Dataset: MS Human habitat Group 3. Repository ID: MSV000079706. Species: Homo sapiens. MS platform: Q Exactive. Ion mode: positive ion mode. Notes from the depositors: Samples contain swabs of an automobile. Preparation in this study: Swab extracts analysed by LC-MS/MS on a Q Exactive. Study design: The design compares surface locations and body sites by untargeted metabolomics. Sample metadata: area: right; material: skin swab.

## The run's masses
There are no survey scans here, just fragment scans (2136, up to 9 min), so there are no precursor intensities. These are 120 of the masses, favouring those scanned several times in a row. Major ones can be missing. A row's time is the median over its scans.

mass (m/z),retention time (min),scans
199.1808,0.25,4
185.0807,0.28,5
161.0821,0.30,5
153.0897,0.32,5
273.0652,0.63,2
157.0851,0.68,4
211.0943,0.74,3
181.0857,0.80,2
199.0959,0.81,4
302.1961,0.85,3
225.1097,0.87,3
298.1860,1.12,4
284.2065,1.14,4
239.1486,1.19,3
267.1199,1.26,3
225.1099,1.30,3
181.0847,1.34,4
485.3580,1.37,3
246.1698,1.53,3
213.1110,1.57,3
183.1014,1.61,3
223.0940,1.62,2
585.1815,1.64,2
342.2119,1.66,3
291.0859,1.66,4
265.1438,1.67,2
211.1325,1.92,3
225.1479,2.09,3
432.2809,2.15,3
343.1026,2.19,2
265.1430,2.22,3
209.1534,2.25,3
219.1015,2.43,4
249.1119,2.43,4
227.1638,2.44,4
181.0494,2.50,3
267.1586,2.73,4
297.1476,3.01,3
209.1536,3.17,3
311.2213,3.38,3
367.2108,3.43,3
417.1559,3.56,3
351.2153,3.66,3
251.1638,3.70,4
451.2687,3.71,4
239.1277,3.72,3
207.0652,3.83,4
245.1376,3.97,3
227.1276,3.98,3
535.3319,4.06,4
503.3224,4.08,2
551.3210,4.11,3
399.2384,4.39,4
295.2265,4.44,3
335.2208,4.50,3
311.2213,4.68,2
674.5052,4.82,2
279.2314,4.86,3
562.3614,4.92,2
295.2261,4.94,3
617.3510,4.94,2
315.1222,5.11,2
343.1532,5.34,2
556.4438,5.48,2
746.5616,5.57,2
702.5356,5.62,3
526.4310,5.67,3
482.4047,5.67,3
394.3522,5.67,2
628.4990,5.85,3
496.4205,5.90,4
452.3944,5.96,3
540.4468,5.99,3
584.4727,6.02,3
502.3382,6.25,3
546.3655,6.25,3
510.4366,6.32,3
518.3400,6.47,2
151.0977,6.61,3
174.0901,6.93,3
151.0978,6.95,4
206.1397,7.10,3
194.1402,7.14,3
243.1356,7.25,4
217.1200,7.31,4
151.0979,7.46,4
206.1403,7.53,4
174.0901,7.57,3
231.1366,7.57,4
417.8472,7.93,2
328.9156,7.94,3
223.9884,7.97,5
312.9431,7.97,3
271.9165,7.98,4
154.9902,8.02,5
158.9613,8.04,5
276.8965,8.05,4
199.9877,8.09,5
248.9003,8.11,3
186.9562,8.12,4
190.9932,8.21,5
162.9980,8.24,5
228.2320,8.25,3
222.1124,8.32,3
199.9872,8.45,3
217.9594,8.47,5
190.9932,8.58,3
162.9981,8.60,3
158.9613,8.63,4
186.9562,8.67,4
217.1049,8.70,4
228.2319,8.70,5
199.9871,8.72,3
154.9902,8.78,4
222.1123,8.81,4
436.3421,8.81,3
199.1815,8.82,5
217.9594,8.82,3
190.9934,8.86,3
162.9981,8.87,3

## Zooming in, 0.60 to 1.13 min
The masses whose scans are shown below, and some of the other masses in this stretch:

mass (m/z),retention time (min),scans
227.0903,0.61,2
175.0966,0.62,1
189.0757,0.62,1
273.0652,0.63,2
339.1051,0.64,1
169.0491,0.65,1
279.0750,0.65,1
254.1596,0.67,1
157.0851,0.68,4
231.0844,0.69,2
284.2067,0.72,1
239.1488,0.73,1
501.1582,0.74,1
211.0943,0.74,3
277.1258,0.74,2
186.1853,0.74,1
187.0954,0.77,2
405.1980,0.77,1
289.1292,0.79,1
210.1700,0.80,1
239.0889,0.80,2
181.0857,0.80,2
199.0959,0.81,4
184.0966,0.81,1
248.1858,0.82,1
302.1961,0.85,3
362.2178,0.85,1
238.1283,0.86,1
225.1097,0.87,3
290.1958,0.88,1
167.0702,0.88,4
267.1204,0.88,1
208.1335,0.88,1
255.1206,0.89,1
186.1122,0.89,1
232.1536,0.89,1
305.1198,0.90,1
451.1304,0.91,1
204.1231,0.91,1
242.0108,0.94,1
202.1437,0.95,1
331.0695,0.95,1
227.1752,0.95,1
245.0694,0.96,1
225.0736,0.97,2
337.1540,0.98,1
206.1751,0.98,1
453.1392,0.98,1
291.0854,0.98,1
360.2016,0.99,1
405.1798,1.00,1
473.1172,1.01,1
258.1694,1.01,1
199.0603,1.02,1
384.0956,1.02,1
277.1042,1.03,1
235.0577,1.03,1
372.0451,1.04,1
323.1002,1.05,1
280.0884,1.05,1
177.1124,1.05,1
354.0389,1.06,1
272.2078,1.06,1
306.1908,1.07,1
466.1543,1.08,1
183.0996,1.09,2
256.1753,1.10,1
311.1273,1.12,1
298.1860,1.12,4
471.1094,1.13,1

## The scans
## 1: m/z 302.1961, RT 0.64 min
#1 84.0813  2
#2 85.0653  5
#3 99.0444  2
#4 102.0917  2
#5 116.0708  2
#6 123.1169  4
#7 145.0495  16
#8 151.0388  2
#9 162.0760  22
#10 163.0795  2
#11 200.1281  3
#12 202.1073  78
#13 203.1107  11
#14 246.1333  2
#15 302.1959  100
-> [M+H]+ of C15H27NO5, probably CC1(C)CC(O)CC(C)(C)N1CCOC(=O)CCC(=O)O. Confidence 0.72.
Peak formulas, by exact mass:
302.1959: precursor
202.1073: C9H16NO4+ (loss of C6H12O)
200.1281: C10H18NO3+ (loss of C5H10O2)
162.0760: C6H12NO4+ (loss of C9H16O)
145.0495: C6H9O4+ (piece *CCOC(=O)CCC(=O)O)
123.1169: C9H15+ (loss of C6H13NO5)
85.0653: C5H9O+
Chance of each structure for C15H27NO5 [M+H]+:
CC1(C)CC(O)CC(C)(C)N1CCOC(=O)CCC(=O)O, p=0.72
other, p=0.28

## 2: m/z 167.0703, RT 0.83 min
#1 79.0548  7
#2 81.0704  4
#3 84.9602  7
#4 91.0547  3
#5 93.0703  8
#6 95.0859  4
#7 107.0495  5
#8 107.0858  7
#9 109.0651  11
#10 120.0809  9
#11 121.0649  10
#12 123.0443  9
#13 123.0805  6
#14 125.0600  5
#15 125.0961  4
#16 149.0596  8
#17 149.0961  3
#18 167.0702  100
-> Level 4: C9H11O3+.
Peak formulas, by exact mass:
167.0702: precursor
149.0596: C9H9O2+ (loss of H2O)
125.0600: C7H9O2+ (loss of C2H2O)
123.0805: C8H11O+ (loss of CO2)
123.0443: C7H7O2+ (loss of C2H4O)
121.0649: C8H9O+ (loss of CH2O2)
109.0651: C7H9O+ (loss of C2H2O2)
107.0495: C7H7O+ (loss of C2H4O2)
95.0859: C7H11+ (loss of C2O3)
93.0703: C7H9+ (loss of C2H2O3)
91.0547: C7H7+ (loss of C2H4O3)
81.0704: C6H9+ (loss of C3H2O3)
79.0548: C6H7+ (loss of C3H4O3)

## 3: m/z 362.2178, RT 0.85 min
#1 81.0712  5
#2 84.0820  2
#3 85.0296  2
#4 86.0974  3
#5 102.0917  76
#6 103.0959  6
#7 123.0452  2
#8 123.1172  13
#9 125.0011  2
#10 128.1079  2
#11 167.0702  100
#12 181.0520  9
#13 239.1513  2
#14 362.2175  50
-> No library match. Formula candidates: C17H32NO7+ 0.34. Low-mass fragments fit 123.1172 C9H15+, 102.0917 C5H12NO+.

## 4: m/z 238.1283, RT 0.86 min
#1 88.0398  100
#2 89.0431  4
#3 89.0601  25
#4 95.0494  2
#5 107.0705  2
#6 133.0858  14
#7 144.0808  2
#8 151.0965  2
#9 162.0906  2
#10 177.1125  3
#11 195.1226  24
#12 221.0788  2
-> [M+H]+ of C9H19NO6, probably 2-[2-[2-(2-hydroxyethoxy)ethoxy]ethoxy]ethyl carbamate, NC(=O)OCCOCCOCCOCCO. Confidence 0.73. Likely class: Carboxylic acids and derivatives.
Peak formulas, by exact mass:
195.1226: C8H19O5+ (loss of HNCO)
89.0601: C4H9O2+ (piece *CCOCCO)
88.0398: C3H6NO2+ (loss of C6H14O4)
Chance of each structure for C9H19NO6 [M+H]+:
2-[2-[2-(2-hydroxyethoxy)ethoxy]ethoxy]ethyl carbamate, NC(=O)OCCOCCOCCOCCO, p=0.73
other, p=0.27

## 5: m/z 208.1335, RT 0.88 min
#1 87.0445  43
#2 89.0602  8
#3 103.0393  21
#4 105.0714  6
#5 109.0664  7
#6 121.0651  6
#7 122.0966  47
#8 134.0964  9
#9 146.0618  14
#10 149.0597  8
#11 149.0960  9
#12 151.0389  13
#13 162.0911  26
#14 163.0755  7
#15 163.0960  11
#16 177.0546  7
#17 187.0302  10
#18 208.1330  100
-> Ion formula probably C12H18NO2+. Confidence 0.88.
Peak formulas, by exact mass:
208.1330: precursor
163.0755: C10H11O2+ (loss of C2H7N)
162.0911: C10H12NO+ (loss of C2H6O)
149.0960: C10H13O+ (loss of C2H5NO)
149.0597: C9H9O2+ (loss of C3H9N)
134.0964: C9H12N+ (loss of C3H6O2)
122.0966: C8H12N+ (loss of C4H6O2)
121.0651: C8H9O+ (loss of C4H9NO)
87.0445: C4H7O2+ (loss of C8H11N)

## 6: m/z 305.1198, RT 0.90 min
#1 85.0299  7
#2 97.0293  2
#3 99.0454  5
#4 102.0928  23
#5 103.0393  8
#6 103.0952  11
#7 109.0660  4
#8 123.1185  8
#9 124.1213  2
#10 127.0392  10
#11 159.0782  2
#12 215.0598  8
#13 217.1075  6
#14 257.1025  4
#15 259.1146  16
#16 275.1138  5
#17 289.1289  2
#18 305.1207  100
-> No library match. No formula scored well. Mass differences fit CH2O2 to 259.1146. Low-mass fragments fit 127.0392 C6H7O3+, 103.0393 C4H7O3+.

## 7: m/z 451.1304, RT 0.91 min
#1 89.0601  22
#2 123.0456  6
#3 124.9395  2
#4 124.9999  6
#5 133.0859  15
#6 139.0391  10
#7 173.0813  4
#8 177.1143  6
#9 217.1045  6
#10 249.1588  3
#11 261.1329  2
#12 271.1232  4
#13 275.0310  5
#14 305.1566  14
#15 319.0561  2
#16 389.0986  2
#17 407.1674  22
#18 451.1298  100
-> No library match. No formula scored well. Low-mass fragments fit 139.0391 C7H7O3+, 89.0601 C4H9O2+.

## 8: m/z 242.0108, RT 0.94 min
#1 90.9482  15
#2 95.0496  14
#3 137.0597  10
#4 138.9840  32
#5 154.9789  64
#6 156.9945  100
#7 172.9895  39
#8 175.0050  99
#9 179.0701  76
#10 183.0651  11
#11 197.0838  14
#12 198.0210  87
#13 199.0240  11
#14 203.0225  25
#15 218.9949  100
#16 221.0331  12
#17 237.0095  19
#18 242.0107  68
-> Likely iron adduct ion: FeC8H12NO4+. Confidence 0.91.

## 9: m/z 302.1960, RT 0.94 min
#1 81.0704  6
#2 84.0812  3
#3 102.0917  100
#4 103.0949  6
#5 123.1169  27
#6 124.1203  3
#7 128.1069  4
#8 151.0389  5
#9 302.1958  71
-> Tentatively CC1(C)CC(OC(=O)CCC(=O)O)CC(C)(C)N1CCO (C15H27NO5, [M+H]+). Confidence 0.66.
Peak formulas, by exact mass:
302.1958: precursor
151.0389: C8H7O3+
123.1169: C9H15+ (loss of C6H13NO5)
102.0917: C5H12NO+
81.0704: C6H9+
Chance of each structure for C15H27NO5 [M+H]+:
CC1(C)CC(OC(=O)CCC(=O)O)CC(C)(C)N1CCO, p=0.66
CC1(C)CC(O)CC(C)(C)N1CCOC(=O)CCC(=O)O, p=0.05
CCON1C(C)(C)CC(OC(=O)CCC(=O)O)CC1(C)C, p=0.04
CC(O)N1C(C)(C)CC(OC(=O)CCC(=O)O)CC1(C)C, p=0.03
other, p=0.22

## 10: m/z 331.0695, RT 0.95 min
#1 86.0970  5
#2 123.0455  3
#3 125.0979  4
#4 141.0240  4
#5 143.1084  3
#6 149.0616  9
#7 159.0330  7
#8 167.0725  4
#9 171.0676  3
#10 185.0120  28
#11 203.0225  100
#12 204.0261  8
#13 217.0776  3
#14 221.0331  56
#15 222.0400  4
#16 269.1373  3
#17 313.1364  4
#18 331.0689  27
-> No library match. No formula scored well. Mass differences fit C6H10O4 to 185.0120.

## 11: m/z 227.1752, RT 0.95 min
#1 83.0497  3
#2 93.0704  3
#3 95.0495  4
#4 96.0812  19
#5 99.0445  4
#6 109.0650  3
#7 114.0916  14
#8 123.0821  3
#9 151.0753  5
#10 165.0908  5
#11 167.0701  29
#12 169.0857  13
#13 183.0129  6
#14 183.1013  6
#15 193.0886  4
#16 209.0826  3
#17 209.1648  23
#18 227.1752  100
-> The ion is C12H23N2O2+. This scan alone may not settle the call.

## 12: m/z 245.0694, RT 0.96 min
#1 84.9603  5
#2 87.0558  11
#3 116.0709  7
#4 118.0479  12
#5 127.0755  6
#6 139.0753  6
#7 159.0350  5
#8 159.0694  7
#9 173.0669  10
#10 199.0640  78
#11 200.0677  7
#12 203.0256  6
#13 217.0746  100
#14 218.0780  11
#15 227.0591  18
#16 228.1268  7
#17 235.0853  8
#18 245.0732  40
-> Likely metal adduct ion. Confidence 0.85.

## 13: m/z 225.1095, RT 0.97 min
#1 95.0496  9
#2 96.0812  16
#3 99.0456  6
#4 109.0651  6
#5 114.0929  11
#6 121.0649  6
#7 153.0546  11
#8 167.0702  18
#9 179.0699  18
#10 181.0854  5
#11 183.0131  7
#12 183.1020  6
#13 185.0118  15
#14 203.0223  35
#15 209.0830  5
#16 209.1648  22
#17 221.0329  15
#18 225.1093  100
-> Ion C10H18NaO4+, likely [M+Na]+ of C10H18O4; structure open.

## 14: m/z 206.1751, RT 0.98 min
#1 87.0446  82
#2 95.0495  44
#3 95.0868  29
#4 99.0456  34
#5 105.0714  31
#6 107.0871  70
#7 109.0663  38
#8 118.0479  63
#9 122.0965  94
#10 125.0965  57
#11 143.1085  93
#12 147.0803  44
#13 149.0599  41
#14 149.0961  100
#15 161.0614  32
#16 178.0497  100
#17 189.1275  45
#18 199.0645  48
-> Ion formula probably C10H24NO3+. Some main peaks are unassigned, so the spectrum may be mixed.

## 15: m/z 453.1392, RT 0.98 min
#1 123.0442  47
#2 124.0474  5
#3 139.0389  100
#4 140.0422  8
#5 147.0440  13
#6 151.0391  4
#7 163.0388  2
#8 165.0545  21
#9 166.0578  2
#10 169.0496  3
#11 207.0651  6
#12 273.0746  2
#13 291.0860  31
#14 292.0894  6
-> Tentatively Catechin 7-O-glucopyranoside, OCC1OC(Oc2cc(O)c3c(c2)OC(c2ccc(O)c(O)c2)C(O)C3)C(O)C(O)C1O or a related isomer (C21H24O11, [M+H]+). Confidence 0.50.
Peak formulas, by exact mass:
291.0860: C15H15O6+ (loss of C6H10O5)
207.0651: C11H11O4+
165.0545: C9H9O3+
147.0440: C9H7O2+
139.0389: C7H7O3+
123.0442: C7H7O2+

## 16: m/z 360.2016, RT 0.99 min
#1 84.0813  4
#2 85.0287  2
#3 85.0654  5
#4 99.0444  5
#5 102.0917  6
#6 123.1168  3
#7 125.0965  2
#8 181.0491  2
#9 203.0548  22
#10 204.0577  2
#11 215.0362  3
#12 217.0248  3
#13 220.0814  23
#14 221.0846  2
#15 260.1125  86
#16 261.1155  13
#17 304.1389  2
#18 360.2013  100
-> Ion formula probably C17H30NO7+. This scan alone may not settle the call. Confidence 0.65.
Peak formulas, by exact mass:
360.2013: precursor
260.1125: C11H18NO6+ (loss of C6H12O)
220.0814: C8H14NO6+ (loss of C9H16O)
203.0548: C8H11O6+ (loss of C9H19NO)
102.0917: C5H12NO+
99.0444: C5H7O2+
85.0654: C5H9O+
84.0813: C5H10N+

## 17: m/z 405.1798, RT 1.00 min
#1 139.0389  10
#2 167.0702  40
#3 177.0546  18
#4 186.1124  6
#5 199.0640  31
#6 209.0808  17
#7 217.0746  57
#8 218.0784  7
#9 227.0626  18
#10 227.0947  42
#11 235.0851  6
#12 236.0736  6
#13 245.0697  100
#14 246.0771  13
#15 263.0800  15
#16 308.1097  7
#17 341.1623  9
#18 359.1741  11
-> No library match. Formula candidates: C16H29N4O6S+ 0.16. Mass differences fit CH2O2 to 359.1741. Low-mass fragments fit 139.0389 C7H7O3+.

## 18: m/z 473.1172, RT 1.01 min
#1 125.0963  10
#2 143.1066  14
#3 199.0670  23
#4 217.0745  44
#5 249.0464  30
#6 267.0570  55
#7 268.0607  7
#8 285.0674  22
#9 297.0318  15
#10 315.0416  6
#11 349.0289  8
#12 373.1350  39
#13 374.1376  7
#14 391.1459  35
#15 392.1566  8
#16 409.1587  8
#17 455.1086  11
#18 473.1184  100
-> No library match. No formula scored well. Mass differences fit H2O to 455.1086. Low-mass fragments fit 143.1066 C8H15O2+, 125.0963 C8H13O+.

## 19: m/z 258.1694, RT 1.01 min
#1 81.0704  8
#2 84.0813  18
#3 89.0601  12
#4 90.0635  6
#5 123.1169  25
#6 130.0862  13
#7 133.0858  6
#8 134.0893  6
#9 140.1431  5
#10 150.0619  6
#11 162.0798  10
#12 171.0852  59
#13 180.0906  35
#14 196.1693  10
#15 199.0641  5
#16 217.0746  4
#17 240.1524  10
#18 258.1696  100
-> The ion is C13H24NO4+. This scan alone may not settle the call.

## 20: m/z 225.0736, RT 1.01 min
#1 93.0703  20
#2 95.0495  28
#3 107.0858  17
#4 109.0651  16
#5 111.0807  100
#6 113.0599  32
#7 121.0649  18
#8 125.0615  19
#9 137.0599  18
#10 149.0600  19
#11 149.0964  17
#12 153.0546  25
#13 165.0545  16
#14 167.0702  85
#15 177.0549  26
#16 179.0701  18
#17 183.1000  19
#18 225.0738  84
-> Ion C9H14NaO5+, likely [M+Na]+ of C9H14O5; structure open. This ion alone may not settle the call. Confidence 0.70.
Peak formulas, by exact mass:
225.0738: precursor
167.0702: C9H11O3+
165.0545: C9H9O3+
153.0546: C8H9O3+
149.0600: C9H9O2+
137.0599: C8H9O2+
121.0649: C8H9O+
113.0599: C6H9O2+ (loss of C3H5NaO3)
111.0807: C7H11O+ (loss of C2H3NaO4)
109.0651: C7H9O+ (loss of C2H5NaO4)
107.0858: C8H11+ (loss of CH3NaO5)
95.0495: C6H7O+ (loss of C3H7NaO4)
93.0703: C7H9+ (loss of C2H5NaO5)

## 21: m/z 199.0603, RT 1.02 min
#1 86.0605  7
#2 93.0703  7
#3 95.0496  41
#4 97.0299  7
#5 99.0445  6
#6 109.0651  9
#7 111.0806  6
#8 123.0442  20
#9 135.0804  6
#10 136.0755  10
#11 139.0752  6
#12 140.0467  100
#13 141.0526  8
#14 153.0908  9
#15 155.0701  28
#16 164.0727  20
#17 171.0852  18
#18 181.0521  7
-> Tentatively Syringic acid, COc1cc(C(=O)O)cc(OC)c1O or a related isomer (C9H10O5, [M+H]+). Confidence 0.53. Likely class: Benzene and substituted derivatives.
Peak formulas, by exact mass:
155.0701: C8H11O3+ (loss of CO2)
140.0467: C7H8O3+•
123.0442: C7H7O2+ (loss of C2H4O3)
111.0806: C7H11O+ (loss of C2O4)
109.0651: C7H9O+ (loss of C2H2O4)
99.0445: C5H7O2+ (loss of C4H4O3)
95.0496: C6H7O+ (loss of C3H4O4)
93.0703: C7H9+ (loss of C2H2O5)
Chance of each structure for C9H10O5 [M+H]+:
Syringic acid, COc1cc(C(=O)O)cc(OC)c1O, p=0.33
3-Hydroxy-4,5-dimethoxybenzoic acid, COc1cc(C(=O)O)cc(O)c1OC, p=0.16
other, p=0.51

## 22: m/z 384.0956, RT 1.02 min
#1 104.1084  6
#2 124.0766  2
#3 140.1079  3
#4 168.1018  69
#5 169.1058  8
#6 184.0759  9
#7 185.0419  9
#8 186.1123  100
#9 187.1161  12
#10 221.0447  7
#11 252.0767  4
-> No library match. No formula scored well.

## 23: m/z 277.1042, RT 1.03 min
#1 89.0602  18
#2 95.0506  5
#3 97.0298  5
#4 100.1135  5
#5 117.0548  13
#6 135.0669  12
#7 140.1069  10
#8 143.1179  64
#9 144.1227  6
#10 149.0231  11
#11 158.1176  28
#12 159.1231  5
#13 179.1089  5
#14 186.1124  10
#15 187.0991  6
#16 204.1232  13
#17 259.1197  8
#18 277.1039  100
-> Ion formula probably C13H18NaO5+. The call may need more than this one scan.

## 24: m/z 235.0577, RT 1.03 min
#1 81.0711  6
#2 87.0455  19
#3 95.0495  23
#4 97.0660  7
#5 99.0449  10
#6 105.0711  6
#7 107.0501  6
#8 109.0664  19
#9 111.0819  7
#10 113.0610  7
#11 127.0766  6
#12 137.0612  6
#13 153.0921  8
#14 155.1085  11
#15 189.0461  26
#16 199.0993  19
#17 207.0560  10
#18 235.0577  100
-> The ion is C10H12NaO5+. This ion alone may not settle the call.

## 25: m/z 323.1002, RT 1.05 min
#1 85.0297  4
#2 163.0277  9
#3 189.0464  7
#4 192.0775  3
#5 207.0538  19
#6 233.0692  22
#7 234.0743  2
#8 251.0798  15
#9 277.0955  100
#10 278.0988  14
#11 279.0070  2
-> Likely metal adduct ion. Confidence 0.51.

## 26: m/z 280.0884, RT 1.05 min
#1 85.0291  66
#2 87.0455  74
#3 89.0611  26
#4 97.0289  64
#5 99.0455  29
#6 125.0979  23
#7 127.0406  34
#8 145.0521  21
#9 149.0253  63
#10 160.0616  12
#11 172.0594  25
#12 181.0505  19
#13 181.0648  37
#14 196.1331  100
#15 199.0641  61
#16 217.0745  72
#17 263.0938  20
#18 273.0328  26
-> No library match. No formula scored well.

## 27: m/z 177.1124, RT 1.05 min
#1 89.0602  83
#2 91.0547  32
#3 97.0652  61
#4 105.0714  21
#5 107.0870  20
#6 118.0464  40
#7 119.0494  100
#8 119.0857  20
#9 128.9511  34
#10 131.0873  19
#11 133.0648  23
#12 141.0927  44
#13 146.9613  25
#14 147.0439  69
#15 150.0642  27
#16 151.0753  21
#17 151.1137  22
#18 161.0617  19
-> The ion is C8H17O4+. Some main peaks are unassigned, so the spectrum may be mixed.

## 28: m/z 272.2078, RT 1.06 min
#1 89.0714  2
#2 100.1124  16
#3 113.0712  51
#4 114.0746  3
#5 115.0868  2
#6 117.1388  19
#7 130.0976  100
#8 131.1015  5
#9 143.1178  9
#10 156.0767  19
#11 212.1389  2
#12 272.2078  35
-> Ion formula probably C12H26N5O2+. Confidence 0.65.
Peak formulas, by exact mass:
272.2078: precursor
156.0767: C6H10N3O2+ (loss of C6H16N2)
143.1178: C7H15N2O+ (loss of C5H11N3O)
130.0976: C5H12N3O+ (loss of C7H14N2O)
117.1388: C6H17N2+ (loss of C6H9N3O2)
113.0712: C5H9N2O+ (loss of C7H17N3O)
100.1124: C6H14N+ (loss of C6H12N4O2)

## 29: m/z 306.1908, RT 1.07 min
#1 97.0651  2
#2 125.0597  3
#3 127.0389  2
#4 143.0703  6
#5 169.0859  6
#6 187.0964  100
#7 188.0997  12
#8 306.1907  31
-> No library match. Formula candidates: C14H28NO6+ 0.79. If C14H28NO6+: peaks explained: 187.0964 C9H15O4+, 143.0703 C7H11O3+.

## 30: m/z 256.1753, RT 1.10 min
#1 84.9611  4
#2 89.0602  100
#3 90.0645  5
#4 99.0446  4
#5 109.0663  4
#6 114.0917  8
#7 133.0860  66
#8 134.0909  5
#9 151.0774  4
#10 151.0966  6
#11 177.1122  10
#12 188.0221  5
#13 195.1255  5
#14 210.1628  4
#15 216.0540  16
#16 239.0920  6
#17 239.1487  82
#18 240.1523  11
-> Tentatively pentaethylene glycol, OCCOCCOCCOCCOCCO (C10H22O6, [M+NH4]+). Confidence 0.52.
Peak formulas, by exact mass:
239.1487: C10H23O6+ (loss of NH3)
177.1122: C8H17O4+
151.0966: C6H15O4+ (loss of C4H11NO2)
99.0446: C5H7O2+
89.0602: C4H9O2+
Chance of each structure for C10H22O6 [M+NH4]+:
pentaethylene glycol, OCCOCCOCCOCCOCCO, p=0.52
other, p=0.48

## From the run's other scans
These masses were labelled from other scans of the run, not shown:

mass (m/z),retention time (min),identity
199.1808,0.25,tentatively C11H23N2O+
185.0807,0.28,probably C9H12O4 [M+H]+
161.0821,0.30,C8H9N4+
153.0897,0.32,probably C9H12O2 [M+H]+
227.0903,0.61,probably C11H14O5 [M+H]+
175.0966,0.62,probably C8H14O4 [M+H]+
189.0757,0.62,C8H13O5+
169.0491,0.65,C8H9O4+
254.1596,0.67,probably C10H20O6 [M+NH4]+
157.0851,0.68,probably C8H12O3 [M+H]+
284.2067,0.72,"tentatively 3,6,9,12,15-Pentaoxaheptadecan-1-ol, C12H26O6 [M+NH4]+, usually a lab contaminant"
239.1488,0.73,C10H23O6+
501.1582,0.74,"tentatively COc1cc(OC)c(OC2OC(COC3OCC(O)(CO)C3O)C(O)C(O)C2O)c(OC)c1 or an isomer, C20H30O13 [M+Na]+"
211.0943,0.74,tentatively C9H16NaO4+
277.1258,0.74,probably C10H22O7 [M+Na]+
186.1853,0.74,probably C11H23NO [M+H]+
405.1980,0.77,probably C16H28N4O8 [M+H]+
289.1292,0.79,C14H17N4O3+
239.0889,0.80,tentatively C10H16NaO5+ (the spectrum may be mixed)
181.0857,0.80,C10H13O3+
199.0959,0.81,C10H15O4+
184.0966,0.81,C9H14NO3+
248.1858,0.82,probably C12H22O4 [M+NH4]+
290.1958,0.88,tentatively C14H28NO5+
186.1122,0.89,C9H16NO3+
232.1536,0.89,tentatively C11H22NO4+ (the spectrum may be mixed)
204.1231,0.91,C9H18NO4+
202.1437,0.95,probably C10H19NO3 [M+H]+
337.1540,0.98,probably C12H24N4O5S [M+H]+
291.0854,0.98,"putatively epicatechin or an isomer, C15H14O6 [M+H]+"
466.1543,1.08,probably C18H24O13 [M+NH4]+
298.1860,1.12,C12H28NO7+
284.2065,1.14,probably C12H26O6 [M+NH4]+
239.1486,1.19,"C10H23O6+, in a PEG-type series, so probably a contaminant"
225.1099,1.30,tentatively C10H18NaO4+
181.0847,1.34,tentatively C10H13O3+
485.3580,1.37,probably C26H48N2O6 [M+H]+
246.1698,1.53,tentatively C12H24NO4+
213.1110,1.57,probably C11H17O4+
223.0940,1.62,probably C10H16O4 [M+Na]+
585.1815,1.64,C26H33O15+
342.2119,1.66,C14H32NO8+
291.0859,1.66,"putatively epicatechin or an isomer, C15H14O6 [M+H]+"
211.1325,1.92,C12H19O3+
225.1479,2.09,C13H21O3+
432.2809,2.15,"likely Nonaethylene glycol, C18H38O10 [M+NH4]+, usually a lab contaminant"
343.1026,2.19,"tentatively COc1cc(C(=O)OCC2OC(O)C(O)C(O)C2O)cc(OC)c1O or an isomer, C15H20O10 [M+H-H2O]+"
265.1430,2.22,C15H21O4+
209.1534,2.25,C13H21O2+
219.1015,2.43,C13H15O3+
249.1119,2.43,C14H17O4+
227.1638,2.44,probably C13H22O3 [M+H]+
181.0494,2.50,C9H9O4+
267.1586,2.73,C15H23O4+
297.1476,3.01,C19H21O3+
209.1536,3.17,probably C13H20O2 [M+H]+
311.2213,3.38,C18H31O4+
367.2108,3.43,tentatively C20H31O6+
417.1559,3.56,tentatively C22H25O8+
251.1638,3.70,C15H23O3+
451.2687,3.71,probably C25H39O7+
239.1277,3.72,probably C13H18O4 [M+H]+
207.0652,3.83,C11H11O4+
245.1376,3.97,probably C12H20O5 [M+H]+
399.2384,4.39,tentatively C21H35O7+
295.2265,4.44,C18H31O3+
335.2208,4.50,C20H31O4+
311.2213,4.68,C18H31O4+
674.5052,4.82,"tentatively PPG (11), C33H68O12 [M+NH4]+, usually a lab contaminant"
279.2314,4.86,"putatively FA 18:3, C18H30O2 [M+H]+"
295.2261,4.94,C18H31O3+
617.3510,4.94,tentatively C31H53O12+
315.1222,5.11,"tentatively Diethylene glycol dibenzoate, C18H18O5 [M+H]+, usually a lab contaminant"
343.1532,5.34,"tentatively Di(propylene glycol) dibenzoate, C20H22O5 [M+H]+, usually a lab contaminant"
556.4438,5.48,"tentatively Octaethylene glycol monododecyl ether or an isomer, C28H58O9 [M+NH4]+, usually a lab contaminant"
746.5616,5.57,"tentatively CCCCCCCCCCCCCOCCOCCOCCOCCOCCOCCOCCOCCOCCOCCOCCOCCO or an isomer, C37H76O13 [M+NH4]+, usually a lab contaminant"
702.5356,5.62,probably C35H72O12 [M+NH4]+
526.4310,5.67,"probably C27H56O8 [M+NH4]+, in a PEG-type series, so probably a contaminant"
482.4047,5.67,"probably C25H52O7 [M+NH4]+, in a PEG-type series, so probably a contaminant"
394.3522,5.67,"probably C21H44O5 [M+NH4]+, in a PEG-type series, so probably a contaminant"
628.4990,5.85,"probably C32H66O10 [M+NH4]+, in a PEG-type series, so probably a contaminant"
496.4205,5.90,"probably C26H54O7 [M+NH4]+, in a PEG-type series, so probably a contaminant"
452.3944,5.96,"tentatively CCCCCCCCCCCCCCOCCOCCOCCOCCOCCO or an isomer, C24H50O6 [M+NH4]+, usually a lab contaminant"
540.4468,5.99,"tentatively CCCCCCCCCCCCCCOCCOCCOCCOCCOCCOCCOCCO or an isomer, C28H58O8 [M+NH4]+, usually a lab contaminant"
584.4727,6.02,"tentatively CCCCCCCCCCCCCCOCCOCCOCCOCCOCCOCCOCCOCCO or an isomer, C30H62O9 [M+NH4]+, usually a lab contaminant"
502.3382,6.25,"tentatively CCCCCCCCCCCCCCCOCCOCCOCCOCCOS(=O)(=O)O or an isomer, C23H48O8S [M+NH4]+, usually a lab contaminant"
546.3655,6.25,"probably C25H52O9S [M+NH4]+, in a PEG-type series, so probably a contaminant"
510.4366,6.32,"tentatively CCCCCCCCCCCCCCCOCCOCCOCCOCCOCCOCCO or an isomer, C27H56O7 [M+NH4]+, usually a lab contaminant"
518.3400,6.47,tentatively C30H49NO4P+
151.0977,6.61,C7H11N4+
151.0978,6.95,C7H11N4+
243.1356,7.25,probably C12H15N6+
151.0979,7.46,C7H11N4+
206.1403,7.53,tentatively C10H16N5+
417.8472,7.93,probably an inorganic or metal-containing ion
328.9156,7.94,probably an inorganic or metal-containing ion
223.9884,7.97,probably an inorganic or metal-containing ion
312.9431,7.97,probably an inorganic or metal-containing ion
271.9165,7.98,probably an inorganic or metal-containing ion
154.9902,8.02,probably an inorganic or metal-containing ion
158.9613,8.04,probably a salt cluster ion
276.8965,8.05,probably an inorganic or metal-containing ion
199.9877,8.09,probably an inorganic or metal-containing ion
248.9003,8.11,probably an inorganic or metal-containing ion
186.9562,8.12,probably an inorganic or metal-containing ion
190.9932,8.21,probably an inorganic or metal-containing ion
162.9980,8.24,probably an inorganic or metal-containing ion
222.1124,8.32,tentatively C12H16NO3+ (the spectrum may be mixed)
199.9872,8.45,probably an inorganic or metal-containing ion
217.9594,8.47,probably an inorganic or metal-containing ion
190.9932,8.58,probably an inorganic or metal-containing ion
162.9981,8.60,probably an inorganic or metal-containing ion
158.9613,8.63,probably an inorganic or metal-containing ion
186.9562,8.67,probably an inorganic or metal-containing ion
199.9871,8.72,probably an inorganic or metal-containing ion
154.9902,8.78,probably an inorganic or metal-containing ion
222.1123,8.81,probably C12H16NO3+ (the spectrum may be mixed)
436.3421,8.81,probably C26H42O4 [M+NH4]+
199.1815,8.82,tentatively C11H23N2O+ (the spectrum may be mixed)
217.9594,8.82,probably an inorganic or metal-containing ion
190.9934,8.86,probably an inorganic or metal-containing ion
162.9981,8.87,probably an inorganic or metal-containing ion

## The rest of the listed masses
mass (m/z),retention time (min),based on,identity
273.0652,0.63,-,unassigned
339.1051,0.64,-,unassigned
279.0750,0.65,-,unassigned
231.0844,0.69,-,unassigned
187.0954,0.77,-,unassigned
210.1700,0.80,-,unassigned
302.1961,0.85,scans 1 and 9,"likely CC1(C)CC(O)CC(C)(C)N1CCOC(=O)CCC(=O)O, C15H27NO5 [M+H]+, usually a lab contaminant"
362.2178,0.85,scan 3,unassigned
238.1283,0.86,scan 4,"likely 2-[2-[2-(2-hydroxyethoxy)ethoxy]ethoxy]ethyl carbamate, C9H19NO6 [M+H]+, usually a lab contaminant"
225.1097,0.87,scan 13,probably C10H18O4 [M+Na]+
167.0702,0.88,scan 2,C9H11O3+
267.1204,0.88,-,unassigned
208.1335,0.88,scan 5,tentatively C12H18NO2+
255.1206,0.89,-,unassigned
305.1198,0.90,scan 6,unassigned
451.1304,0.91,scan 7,unassigned
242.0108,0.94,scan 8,probably an iron adduct ion
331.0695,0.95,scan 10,unassigned
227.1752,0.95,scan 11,probably C12H23N2O2+
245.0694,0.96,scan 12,probably a metal adduct ion
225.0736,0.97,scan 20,probably C9H14O5 [M+Na]+
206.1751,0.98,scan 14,tentatively C10H24NO3+ (the spectrum may be mixed)
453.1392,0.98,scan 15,"tentatively Catechin 7-O-glucopyranoside or an isomer, C21H24O11 [M+H]+"
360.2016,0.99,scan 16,tentatively C17H30NO7+
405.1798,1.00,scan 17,unassigned
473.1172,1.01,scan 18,unassigned
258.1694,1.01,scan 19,probably C13H24NO4+
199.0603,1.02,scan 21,"tentatively Syringic acid or an isomer, C9H10O5 [M+H]+"
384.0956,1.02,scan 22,unassigned
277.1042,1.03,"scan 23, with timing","tentatively C13H18NaO5+, though it may just be [M+K]+ of the molecule that gives 256.1753 (tentatively pentaethylene glycol), usually a lab contaminant"
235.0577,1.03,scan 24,probably C10H12NaO5+
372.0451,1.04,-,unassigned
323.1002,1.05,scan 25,probably a metal adduct ion
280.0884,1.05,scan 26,unassigned
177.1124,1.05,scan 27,probably C8H17O4+ (the spectrum may be mixed)
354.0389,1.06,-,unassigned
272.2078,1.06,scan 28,tentatively C12H26N5O2+
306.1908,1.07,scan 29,unassigned
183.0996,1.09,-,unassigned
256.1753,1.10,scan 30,"tentatively pentaethylene glycol, C10H22O6 [M+NH4]+, usually a lab contaminant"
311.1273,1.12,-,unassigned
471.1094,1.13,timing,probably [M+Na]+ of the molecule that gives 466.1543 (C18H24O13)
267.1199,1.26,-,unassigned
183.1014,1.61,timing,probably [M+H-H2O]+ of the molecule that gives 223.0940 (C10H16O4)
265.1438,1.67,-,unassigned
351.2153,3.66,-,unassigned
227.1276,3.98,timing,probably [M+H-H2O]+ of the molecule that gives 245.1376 (C12H20O5)
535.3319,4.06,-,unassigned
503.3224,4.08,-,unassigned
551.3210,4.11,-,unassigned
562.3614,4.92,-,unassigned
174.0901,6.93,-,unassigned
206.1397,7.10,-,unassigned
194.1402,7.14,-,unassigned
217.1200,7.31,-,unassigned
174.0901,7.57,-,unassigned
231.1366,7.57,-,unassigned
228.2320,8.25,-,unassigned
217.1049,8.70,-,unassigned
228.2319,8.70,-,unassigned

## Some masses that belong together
- At 1.08 min, 2 masses probably come from one molecule, C18H24O13: 466.1543 [M+NH4]+ and 471.1094 [M+Na]+.
- At 1.62 min, 2 masses probably come from one molecule, C10H16O4: 223.0940 [M+Na]+ and 183.1014 [M+H-H2O]+.
- At 3.97 min, 2 masses probably come from one molecule, C12H20O5: 245.1376 [M+H]+ and 227.1276 [M+H-H2O]+.